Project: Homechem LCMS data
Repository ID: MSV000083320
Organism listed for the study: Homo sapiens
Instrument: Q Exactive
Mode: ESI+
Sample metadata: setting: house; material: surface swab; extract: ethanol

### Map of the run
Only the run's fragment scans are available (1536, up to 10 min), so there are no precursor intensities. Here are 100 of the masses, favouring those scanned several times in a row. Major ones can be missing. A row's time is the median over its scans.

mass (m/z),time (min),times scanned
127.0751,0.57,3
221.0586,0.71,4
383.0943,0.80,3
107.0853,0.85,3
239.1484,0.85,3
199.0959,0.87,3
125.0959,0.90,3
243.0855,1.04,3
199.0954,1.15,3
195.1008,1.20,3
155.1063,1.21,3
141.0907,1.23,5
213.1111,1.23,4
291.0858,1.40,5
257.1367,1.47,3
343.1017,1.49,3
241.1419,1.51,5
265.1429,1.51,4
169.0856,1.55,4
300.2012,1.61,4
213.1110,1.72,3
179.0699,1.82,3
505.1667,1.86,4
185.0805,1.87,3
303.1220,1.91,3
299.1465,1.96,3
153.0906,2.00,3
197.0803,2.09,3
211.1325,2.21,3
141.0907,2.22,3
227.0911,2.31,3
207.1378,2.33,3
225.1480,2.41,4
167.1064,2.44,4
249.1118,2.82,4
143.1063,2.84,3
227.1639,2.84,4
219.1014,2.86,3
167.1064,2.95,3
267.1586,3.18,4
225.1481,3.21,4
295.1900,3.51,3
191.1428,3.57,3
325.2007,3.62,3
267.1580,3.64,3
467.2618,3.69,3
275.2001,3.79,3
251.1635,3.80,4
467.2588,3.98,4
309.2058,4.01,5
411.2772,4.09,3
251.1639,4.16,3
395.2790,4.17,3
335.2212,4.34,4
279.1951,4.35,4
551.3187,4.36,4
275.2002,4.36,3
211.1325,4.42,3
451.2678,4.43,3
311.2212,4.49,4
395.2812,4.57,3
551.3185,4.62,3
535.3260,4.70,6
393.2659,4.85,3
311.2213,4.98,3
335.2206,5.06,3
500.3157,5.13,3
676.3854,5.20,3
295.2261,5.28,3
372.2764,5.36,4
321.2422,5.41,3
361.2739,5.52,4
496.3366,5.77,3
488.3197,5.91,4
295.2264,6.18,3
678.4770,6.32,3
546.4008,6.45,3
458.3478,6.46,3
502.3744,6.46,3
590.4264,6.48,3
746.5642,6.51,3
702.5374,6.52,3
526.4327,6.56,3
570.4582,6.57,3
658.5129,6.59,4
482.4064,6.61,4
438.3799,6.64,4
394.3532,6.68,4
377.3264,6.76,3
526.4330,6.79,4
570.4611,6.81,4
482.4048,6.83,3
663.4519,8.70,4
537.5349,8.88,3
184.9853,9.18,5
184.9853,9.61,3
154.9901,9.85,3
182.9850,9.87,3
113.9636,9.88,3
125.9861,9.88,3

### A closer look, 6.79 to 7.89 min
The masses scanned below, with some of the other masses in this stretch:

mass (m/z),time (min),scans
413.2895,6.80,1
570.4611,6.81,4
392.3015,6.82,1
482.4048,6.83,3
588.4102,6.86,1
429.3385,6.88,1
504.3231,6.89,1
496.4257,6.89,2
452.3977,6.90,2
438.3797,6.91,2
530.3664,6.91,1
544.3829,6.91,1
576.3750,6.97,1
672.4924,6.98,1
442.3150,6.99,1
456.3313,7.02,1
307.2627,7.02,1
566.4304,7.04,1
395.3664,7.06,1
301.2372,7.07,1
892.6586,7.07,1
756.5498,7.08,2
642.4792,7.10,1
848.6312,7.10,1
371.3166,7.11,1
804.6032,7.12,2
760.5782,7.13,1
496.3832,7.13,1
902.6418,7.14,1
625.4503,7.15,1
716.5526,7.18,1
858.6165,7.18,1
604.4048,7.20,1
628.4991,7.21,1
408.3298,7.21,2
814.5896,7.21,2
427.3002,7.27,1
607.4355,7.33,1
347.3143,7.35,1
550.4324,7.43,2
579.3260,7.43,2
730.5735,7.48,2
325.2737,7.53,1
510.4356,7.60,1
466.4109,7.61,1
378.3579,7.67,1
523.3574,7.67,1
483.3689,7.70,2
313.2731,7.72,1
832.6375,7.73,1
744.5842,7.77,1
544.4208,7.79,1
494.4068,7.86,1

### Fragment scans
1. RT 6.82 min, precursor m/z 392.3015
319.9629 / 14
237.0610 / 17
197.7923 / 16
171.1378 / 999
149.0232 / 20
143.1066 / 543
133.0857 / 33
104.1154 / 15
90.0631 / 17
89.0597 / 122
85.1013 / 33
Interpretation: Likely formula C20H38O6 ([M+NH4]+, ion C20H42NO6+).
Fragment ions:
- 89.0597 C4H9O2+
- 143.1066 C8H15O2+
- 171.1378 C10H19O2+
Possible structures for C20H38O6 [M+NH4]+ (probability):
- 2-[2-(2-hexanoyloxyethoxy)ethoxy]ethyl octanoate, CCCCCCCC(=O)OCCOCCOCCOC(=O)CCCCC: 0.27
- 2-[2-(2-hexanoyloxyethoxy)ethoxy]ethyl 2-ethylhexanoate, CCCCCC(=O)OCCOCCOCCOC(=O)C(CC)CCCC: 0.14
- CCCCC(CC)C(=O)OCCOCCOCCOC(=O)C(CC)CC (in silico): 0.03
- none of these: 0.56

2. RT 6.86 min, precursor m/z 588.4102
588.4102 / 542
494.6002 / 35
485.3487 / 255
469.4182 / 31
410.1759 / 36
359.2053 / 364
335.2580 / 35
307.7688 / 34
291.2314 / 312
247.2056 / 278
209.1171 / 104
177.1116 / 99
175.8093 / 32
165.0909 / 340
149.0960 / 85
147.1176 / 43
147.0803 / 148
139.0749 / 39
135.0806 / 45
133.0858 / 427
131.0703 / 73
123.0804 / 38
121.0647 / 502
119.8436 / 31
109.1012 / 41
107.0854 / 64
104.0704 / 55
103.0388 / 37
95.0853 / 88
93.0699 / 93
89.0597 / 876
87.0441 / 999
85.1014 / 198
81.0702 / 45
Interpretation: The ion is C31H58NO9+.
Fragment ions:
- 81.0702 C6H9+
- 85.1014 C6H13+
- 87.0441 C4H7O2+
- 93.0699 C7H9+
- 95.0853 C7H11+
- 107.0854 C8H11+
- 109.1012 C8H13+
- 121.0647 C8H9O+
- 131.0703 C6H11O3+
- 147.0803 C10H11O+
- 149.0960 C10H13O+
- 165.0909 C10H13O2+
- 209.1171 C12H17O3+
- 247.2056 C17H27O+
- 291.2314 C19H31O2+
- 359.2053 C18H31O7+
- 588.4102 C31H58NO9+ (precursor)

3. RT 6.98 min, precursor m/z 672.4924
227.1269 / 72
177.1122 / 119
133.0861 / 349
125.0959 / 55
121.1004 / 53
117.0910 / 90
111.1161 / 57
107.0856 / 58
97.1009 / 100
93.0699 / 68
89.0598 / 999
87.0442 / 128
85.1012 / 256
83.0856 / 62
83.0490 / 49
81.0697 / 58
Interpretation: Likely formula C33H66O12 ([M+NH4]+, ion C33H70NO12+).
Fragment ions:
- 81.0697 C6H9+
- 83.0490 C5H7O+
- 83.0856 C6H11+
- 85.1012 C6H13+
- 87.0442 C4H7O2+
- 89.0598 C4H9O2+
- 93.0699 C7H9+
- 97.1009 C7H13+
- 107.0856 C8H11+
- 111.1161 C8H15+
- 117.0910 C6H13O2+
- 133.0861 C6H13O3+
- 177.1122 C8H17O4+
- 227.1269 C12H19O4+
Possible structures for C33H66O12 [M+NH4]+ (probability):
- CCCCCCCCCCCCOCCOCCOCCOCCOCCOCCOCCOCCOCCOCCC(=O)O: 0.15
- CCCCCCCCCCCCOCCOCCOCCOCCOCCOCCOCCOCCOCCOCC(=O)OC: 0.09
- CCCCCCCCCCCOCCOCCOCCOCCOCCOCCOCCOCCOCCOCCC(=O)OC (in silico): 0.07
- none of these: 0.69

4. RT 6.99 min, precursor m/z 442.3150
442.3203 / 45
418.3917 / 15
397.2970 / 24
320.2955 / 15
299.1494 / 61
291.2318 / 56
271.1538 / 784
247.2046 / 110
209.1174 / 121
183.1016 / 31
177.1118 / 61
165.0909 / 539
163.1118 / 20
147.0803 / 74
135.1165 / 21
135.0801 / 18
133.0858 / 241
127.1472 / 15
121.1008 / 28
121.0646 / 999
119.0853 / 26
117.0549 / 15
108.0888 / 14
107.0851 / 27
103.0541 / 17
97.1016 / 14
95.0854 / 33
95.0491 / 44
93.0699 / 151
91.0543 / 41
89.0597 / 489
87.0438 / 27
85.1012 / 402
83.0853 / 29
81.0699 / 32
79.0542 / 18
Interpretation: Likely formula C24H40O6 ([M+NH4]+, ion C24H44NO6+).
Fragment ions:
- 85.1012 C6H13+
- 91.0543 C7H7+
- 93.0699 C7H9+
- 95.0491 C6H7O+
- 121.0646 C8H9O+
- 147.0803 C10H11O+
- 165.0909 C10H13O2+
- 209.1174 C12H17O3+
- 247.2046 C17H27O+
- 271.1538 C14H23O5+
- 291.2318 C19H31O2+
- 299.1494 C15H23O6+
- 442.3203 C24H44NO6+ (precursor)

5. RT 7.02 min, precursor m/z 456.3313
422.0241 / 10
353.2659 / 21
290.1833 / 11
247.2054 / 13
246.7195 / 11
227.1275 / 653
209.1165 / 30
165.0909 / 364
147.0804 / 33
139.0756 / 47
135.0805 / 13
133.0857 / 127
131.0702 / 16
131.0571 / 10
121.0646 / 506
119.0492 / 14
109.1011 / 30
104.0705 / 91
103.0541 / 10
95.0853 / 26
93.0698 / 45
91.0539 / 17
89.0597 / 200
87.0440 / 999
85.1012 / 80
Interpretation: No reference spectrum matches. Formula candidates: C25H46NO6+ 0.89. Under C25H46NO6+: assigned ions: 227.1275 C12H19O4+, 165.0909 C10H13O2+, 139.0756 C8H11O2+, 121.0646 C8H9O+, 93.0698 C7H9+, 87.0440 C4H7O2+, 85.1012 C6H13+.

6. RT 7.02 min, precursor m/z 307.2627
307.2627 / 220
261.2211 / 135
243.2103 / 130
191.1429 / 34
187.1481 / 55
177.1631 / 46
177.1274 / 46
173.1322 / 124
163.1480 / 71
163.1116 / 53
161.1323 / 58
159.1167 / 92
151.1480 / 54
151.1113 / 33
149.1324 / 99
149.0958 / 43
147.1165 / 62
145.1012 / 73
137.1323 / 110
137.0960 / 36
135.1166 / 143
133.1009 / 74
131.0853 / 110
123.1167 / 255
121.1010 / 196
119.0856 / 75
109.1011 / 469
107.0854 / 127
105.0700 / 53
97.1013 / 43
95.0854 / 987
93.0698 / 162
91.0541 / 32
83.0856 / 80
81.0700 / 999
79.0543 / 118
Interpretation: Likely formula C20H34O2 ([M+H]+, ion C20H35O2+).
Fragment ions:
- 79.0543 C6H7+
- 81.0700 C6H9+
- 83.0856 C6H11+
- 93.0698 C7H9+
- 95.0854 C7H11+
- 97.1013 C7H13+
- 105.0700 C8H9+
- 107.0854 C8H11+
- 109.1011 C8H13+
- 119.0856 C9H11+
- 123.1167 C9H15+
- 131.0853 C10H11+
- 133.1009 C10H13+
- 135.1166 C10H15+
- 137.1323 C10H17+
- 145.1012 C11H13+
- 147.1165 C11H15+
- 149.0958 C10H13O+
- 149.1324 C11H17+
- 151.1480 C11H19+
- 159.1167 C12H15+
- 161.1323 C12H17+
- 163.1116 C11H15O+
- 163.1480 C12H19+
- 177.1274 C12H17O+
- 177.1631 C13H21+
- 243.2103 C18H27+
- 261.2211 C18H29O+ (C2H6O lost)
- 307.2627 C20H35O2+ (precursor)

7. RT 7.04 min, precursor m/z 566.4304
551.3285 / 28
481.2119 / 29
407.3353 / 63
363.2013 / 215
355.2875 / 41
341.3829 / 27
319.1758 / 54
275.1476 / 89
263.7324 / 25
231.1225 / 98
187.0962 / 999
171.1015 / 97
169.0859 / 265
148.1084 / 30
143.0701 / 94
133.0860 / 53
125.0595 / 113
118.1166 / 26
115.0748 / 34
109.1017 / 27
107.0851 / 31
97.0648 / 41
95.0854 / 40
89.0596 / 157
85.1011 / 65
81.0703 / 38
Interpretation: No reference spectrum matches. No confident formula. Fragments with one fitting formula: 171.1015 C9H15O3+, 143.0701 C7H11O3+, 133.0860 C6H13O3+, 125.0595 C7H9O2+, 89.0596 C4H9O2+, 85.1011 C6H13+.

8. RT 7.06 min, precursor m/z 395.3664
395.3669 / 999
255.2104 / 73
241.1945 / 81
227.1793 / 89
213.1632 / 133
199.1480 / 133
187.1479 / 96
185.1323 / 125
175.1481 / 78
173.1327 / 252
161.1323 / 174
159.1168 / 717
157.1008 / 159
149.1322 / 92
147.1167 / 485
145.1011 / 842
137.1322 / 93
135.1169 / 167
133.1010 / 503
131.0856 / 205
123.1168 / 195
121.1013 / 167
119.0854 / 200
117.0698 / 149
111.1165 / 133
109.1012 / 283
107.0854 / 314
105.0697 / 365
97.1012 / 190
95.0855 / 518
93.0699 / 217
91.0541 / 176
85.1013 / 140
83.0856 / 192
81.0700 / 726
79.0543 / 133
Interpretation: Likely formula C29H50O2 ([M+H-2H2O]+, ion C29H47+). Class: Steroids and steroid derivatives.
Fragment ions:
- 79.0543 C6H7+
- 81.0700 C6H9+
- 83.0856 C6H11+
- 85.1013 C6H13+
- 91.0541 C7H7+
- 93.0699 C7H9+
- 95.0855 C7H11+
- 97.1012 C7H13+
- 105.0697 C8H9+
- 107.0854 C8H11+
- 109.1012 C8H13+
- 111.1165 C8H15+
- 117.0698 C9H9+
- 119.0854 C9H11+
- 123.1168 C9H15+
- 131.0856 C10H11+
- 133.1010 C10H13+
- 135.1169 C10H15+
- 137.1322 C10H17+
- 145.1011 C11H13+
- 147.1167 C11H15+
- 149.1322 C11H17+
- 157.1008 C12H13+
- 159.1168 C12H15+
- 161.1323 C12H17+
- 173.1327 C13H17+
- 175.1481 C13H19+
- 185.1323 C14H17+
- 187.1479 C14H19+
- 199.1480 C15H19+
- 213.1632 C16H21+
- 227.1793 C17H23+
- 241.1945 C18H25+
- 255.2104 C19H27+
- 395.3669 C29H47+ (precursor)

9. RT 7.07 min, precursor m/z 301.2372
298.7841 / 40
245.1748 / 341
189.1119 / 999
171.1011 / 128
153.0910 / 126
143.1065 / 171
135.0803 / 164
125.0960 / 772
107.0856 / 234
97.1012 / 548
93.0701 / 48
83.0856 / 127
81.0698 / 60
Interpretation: Likely formula C17H32O4 ([M+H]+, ion C17H33O4+).
Fragment ions:
- 81.0698 C6H9+
- 83.0856 C6H11+
- 93.0701 C7H9+
- 97.1012 C7H13+
- 107.0856 C8H11+
- 143.1065 C8H15O2+
- 153.0910 C9H13O2+
- 171.1011 C9H15O3+
- 189.1119 C9H17O4+
- 245.1748 C13H25O4+ (C4H8 lost)
Possible structures for C17H32O4 [M+H]+ (probability):
- Dibutyl nonanedioate, CCCCOC(=O)CCCCCCCC(=O)OCCCC: 0.09
- bis(2-methylpropyl) nonanedioate, CC(C)COC(=O)CCCCCCCC(=O)OCC(C)C: 0.04
- none of these: 0.87

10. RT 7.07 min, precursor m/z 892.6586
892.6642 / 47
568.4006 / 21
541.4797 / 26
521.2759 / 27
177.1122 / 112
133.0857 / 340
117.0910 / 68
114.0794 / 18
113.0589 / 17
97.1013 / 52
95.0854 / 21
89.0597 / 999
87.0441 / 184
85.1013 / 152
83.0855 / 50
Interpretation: Tentatively CCCCCCCCCCCCCCOCCOCCOCCOCCOCCOCCOCCOCCOCCOCCOCCOCCOCCOCCOCCO or a related isomer (C44H90O16, [M+NH4]+).
Fragment ions:
- 83.0855 C6H11+
- 85.1013 C6H13+
- 87.0441 C4H7O2+
- 89.0597 C4H9O2+
- 97.1013 C7H13+
- 117.0910 C6H13O2+
- 133.0857 C6H13O3+
- 177.1122 C8H17O4+
- 892.6642 C44H94NO16+ (precursor)
Possible structures for C44H90O16 [M+NH4]+ (probability):
- CCCCCCCCCCCCCCOCCOCCOCCOCCOCCOCCOCCOCCOCCOCCOCCOCCOCCOCCOCCO: 0.33
- none of these: 0.67

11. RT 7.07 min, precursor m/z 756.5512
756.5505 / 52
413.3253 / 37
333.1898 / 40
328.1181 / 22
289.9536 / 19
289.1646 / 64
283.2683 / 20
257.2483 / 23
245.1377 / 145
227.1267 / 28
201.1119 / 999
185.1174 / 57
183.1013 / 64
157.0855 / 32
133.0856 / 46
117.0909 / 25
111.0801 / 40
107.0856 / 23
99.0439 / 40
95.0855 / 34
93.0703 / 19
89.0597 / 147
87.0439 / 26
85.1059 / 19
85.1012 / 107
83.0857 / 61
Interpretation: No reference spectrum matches. Formula candidates: C42H79NO8P+ 0.77. Top candidate: [M+H]+ of C42H78NO8P. Under C42H79NO8P+: assigned product ions: 245.1377 C12H21O5+, 201.1119 C10H17O4+, 185.1174 C10H17O3+, 183.1013 C10H15O3+, 111.0801 C7H11O+, 85.1012 C6H13+, 83.0857 C6H11+.

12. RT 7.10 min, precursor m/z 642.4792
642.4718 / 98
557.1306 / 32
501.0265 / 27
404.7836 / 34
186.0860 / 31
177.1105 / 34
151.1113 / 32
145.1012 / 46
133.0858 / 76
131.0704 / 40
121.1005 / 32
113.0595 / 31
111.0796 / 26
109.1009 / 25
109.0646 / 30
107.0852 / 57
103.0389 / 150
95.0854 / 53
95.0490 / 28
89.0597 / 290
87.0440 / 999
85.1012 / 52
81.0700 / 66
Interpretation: Likely formula C32H64O11 ([M+NH4]+, ion C32H68NO11+). A better scan would help confirm this.
Fragment ions:
- 81.0700 C6H9+
- 85.1012 C6H13+
- 87.0440 C4H7O2+
- 89.0597 C4H9O2+
- 95.0854 C7H11+
- 103.0389 C4H7O3+
- 107.0852 C8H11+
- 131.0704 C6H11O3+
- 133.0858 C6H13O3+
- 145.1012 C11H13+
- 642.4718 C32H68NO11+ (precursor)
Possible structures for C32H64O11 [M+NH4]+ (probability):
- CCCCCCCCCCOCCOCCOCCOCCOCCOCCOCCOCCOCC(=O)OC(C)(C)C: 0.09
- CCCCCCCCCCCCOCCOCCOCCOCCOCCOCCOCCOCCOCCC(=O)OC: 0.03
- none of these: 0.88

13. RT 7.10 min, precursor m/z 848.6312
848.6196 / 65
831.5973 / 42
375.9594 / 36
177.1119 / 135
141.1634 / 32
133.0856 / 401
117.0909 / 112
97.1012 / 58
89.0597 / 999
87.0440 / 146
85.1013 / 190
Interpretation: Likely formula C42H86O15 ([M+NH4]+, ion C42H90NO15+).
Fragment ions:
- 85.1013 C6H13+
- 87.0440 C4H7O2+
- 89.0597 C4H9O2+
- 97.1012 C7H13+
- 117.0909 C6H13O2+
- 133.0856 C6H13O3+
- 177.1119 C8H17O4+
- 848.6196 C42H90NO15+ (precursor)
Possible structures for C42H86O15 [M+NH4]+ (probability):
- CCCCCCCCCCCCCCOCCOCCOCCOCCOCCOCCOCCOCCOCCOCCOCCOCCOCCOCCO: 0.47
- none of these: 0.53

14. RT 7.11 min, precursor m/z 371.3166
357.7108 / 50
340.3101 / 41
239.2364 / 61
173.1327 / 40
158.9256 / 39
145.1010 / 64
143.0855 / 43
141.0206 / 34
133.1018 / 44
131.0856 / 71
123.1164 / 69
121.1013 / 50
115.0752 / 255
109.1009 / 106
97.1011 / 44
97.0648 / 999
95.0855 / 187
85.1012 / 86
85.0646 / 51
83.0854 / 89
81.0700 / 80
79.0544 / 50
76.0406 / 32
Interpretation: Tentative composition C22H43O4+. This ion alone may not settle the call.
Fragment ions:
- 79.0544 C6H7+
- 81.0700 C6H9+
- 83.0854 C6H11+
- 85.0646 C5H9O+
- 85.1012 C6H13+
- 95.0855 C7H11+
- 97.0648 C6H9O+
- 97.1011 C7H13+
- 109.1009 C8H13+
- 115.0752 C6H11O2+
- 123.1164 C9H15+
- 131.0856 C10H11+
- 133.1018 C10H13+
- 143.0855 C11H11+
- 145.1010 C11H13+
- 173.1327 C13H17+
- 239.2364 C16H31O+

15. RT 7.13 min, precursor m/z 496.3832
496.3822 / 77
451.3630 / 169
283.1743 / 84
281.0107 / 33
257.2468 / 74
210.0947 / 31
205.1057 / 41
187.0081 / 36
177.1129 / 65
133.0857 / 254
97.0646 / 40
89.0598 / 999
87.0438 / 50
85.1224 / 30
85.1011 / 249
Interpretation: Likely formula C25H50O8 ([M+NH4]+, ion C25H54NO8+).
Fragment ions:
- 85.1011 C6H13+
- 87.0438 C4H7O2+
- 89.0598 C4H9O2+
- 97.0646 C6H9O+
- 133.0857 C6H13O3+
- 177.1129 C8H17O4+
- 257.2468 C16H33O2+
- 283.1743 C12H27O7+
- 451.3630 C24H51O7+ (CH3NO lost)
- 496.3822 C25H54NO8+ (precursor)
Possible structures for C25H50O8 [M+NH4]+ (probability):
- CCCCCCCCCCCCOCCOCCOCCOCCOCCOCCOC=O (in silico): 0.16
- none of these: 0.84

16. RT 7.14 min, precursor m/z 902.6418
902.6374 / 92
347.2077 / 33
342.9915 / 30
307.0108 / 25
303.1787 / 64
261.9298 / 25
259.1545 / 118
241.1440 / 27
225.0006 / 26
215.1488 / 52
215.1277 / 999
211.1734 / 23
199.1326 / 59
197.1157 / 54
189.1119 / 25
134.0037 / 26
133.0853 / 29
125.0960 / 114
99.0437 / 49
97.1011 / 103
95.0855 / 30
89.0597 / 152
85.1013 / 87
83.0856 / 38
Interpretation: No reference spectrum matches. No confident formula. Fragments with one fitting formula: 97.1011 C7H13+, 89.0597 C4H9O2+, 85.1013 C6H13+.

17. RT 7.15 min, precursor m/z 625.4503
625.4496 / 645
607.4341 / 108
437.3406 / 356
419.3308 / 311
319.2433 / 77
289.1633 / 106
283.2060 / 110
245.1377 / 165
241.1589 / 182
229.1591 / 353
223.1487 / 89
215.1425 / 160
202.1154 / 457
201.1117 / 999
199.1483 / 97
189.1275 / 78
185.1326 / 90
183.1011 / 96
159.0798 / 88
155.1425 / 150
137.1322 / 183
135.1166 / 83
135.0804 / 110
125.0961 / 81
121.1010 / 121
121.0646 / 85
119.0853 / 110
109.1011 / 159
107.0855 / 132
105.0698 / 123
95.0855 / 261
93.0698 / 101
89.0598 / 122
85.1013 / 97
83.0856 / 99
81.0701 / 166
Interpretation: Tentative composition C32H65O11+. This ion alone may not settle the call.
Fragment ions:
- 81.0701 C6H9+
- 83.0856 C6H11+
- 85.1013 C6H13+
- 89.0598 C4H9O2+
- 93.0698 C7H9+
- 95.0855 C7H11+
- 105.0698 C8H9+
- 107.0855 C8H11+
- 109.1011 C8H13+
- 119.0853 C9H11+
- 121.0646 C8H9O+
- 135.1166 C10H15+
- 137.1322 C10H17+
- 155.1425 C10H19O+
- 159.0798 C11H11O+
- 183.1011 C10H15O3+
- 185.1326 C14H17+
- 189.1275 C13H17O+
- 199.1483 C15H19+
- 201.1117 C10H17O4+
- 215.1425 C15H19O+
- 223.1487 C17H19+
- 229.1591 C16H21O+
- 241.1589 C17H21O+
- 245.1377 C12H21O5+
- 283.2060 C20H27O+
- 289.1633 C14H25O6+
- 625.4496 C32H65O11+ (precursor)

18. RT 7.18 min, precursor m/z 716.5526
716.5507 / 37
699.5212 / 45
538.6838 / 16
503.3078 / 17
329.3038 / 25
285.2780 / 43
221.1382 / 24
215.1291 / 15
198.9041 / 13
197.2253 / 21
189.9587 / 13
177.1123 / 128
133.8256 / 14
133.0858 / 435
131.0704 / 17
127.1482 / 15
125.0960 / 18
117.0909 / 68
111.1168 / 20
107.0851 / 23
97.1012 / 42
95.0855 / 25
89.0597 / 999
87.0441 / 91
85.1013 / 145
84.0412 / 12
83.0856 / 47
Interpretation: Tentatively CCCCCCCCCCCCCCOCCOCCOCCOCCOCCOCCOCCOCCOCCOCCOCCO or a related isomer (C36H74O12, [M+NH4]+).
Fragment ions:
- 83.0856 C6H11+
- 85.1013 C6H13+
- 87.0441 C4H7O2+
- 89.0597 C4H9O2+
- 97.1012 C7H13+
- 117.0909 C6H13O2+
- 133.0858 C6H13O3+
- 177.1123 C8H17O4+
- 285.2780 C18H37O2+
- 716.5507 C36H78NO12+ (precursor)

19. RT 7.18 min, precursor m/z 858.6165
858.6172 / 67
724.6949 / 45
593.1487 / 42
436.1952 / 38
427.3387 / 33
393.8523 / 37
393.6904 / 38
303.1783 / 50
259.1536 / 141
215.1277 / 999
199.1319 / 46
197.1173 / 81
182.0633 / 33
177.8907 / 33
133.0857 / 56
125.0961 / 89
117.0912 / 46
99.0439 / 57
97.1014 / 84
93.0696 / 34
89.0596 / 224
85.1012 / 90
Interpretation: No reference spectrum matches. No confident formula. Fragments with one fitting formula: 133.0857 C6H13O3+, 99.0439 C5H7O2+, 97.1014 C7H13+, 89.0596 C4H9O2+, 85.1012 C6H13+.

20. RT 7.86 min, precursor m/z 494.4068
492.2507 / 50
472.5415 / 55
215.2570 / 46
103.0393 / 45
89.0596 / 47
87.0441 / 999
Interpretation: Likely formula C26H52O7 ([M+NH4]+, ion C26H56NO7+). Class: Carboxylic acids and derivatives.
Fragment ions:
- 87.0441 C4H7O2+
- 103.0393 C4H7O3+
Possible structures for C26H52O7 [M+NH4]+ (probability):
- CCCCCCCCCCCCCCOCCOCCOCCOCCOCCOC(C)=O (in silico): 0.16
- none of these: 0.84

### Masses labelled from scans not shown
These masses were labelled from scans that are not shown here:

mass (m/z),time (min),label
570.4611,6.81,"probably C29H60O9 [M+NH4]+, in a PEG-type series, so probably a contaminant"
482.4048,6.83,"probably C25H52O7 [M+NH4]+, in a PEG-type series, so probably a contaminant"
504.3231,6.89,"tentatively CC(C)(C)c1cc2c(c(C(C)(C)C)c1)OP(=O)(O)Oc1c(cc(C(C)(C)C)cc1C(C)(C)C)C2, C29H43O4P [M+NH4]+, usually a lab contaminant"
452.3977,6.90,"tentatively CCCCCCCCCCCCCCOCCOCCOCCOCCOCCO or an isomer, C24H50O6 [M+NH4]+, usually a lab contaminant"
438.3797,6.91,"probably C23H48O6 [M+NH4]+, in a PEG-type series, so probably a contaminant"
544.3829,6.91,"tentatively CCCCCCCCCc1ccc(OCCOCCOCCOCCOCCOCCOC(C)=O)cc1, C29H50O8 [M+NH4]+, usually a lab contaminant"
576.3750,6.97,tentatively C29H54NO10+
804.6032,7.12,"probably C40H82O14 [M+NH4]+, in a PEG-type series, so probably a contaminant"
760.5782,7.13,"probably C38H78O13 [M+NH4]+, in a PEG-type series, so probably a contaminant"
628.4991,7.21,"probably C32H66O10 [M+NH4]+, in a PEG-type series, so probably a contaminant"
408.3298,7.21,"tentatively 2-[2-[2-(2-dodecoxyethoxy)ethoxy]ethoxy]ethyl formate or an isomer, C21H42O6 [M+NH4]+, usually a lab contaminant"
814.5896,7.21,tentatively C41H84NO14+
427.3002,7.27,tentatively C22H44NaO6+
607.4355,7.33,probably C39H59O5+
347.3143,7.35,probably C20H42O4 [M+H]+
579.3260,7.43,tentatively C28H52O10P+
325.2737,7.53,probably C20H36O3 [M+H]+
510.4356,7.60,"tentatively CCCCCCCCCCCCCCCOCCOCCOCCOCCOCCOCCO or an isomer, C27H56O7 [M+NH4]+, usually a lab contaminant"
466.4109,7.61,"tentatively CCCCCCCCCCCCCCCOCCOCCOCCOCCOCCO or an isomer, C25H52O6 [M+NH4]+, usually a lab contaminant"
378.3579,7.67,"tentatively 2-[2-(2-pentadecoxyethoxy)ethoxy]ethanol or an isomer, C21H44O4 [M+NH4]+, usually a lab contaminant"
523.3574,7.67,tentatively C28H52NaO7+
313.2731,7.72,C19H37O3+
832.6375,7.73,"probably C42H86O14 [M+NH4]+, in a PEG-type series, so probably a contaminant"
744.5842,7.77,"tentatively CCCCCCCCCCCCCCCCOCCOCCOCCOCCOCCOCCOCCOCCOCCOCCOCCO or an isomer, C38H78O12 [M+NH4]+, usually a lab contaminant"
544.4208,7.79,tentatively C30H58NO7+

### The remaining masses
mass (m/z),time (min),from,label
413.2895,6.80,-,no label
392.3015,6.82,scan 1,probably C20H38O6 [M+NH4]+
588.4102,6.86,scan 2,C31H58NO9+
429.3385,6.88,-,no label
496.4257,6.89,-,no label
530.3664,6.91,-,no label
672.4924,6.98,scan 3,probably C33H66O12 [M+NH4]+
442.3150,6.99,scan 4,probably C24H40O6 [M+NH4]+
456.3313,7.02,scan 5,no label
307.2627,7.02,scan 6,probably C20H34O2 [M+H]+
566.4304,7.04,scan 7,no label
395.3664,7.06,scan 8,probably C29H50O2 [M+H-2H2O]+
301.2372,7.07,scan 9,probably C17H32O4 [M+H]+
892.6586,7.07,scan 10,"tentatively CCCCCCCCCCCCCCOCCOCCOCCOCCOCCOCCOCCOCCOCCOCCOCCOCCOCCOCCOCCO or an isomer, C44H90O16 [M+NH4]+, usually a lab contaminant"
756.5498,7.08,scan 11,no label
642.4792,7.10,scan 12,probably C32H64O11 [M+NH4]+
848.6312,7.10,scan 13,"probably C42H86O15 [M+NH4]+, in a PEG-type series, so probably a contaminant"
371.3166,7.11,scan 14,tentatively C22H43O4+
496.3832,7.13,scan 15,probably C25H50O8 [M+NH4]+
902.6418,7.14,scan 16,no label
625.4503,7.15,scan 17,tentatively C32H65O11+
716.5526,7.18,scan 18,"tentatively CCCCCCCCCCCCCCOCCOCCOCCOCCOCCOCCOCCOCCOCCOCCOCCO or an isomer, C36H74O12 [M+NH4]+, usually a lab contaminant"
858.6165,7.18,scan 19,no label
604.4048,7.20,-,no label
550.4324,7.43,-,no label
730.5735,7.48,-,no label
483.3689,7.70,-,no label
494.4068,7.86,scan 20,probably C26H52O7 [M+NH4]+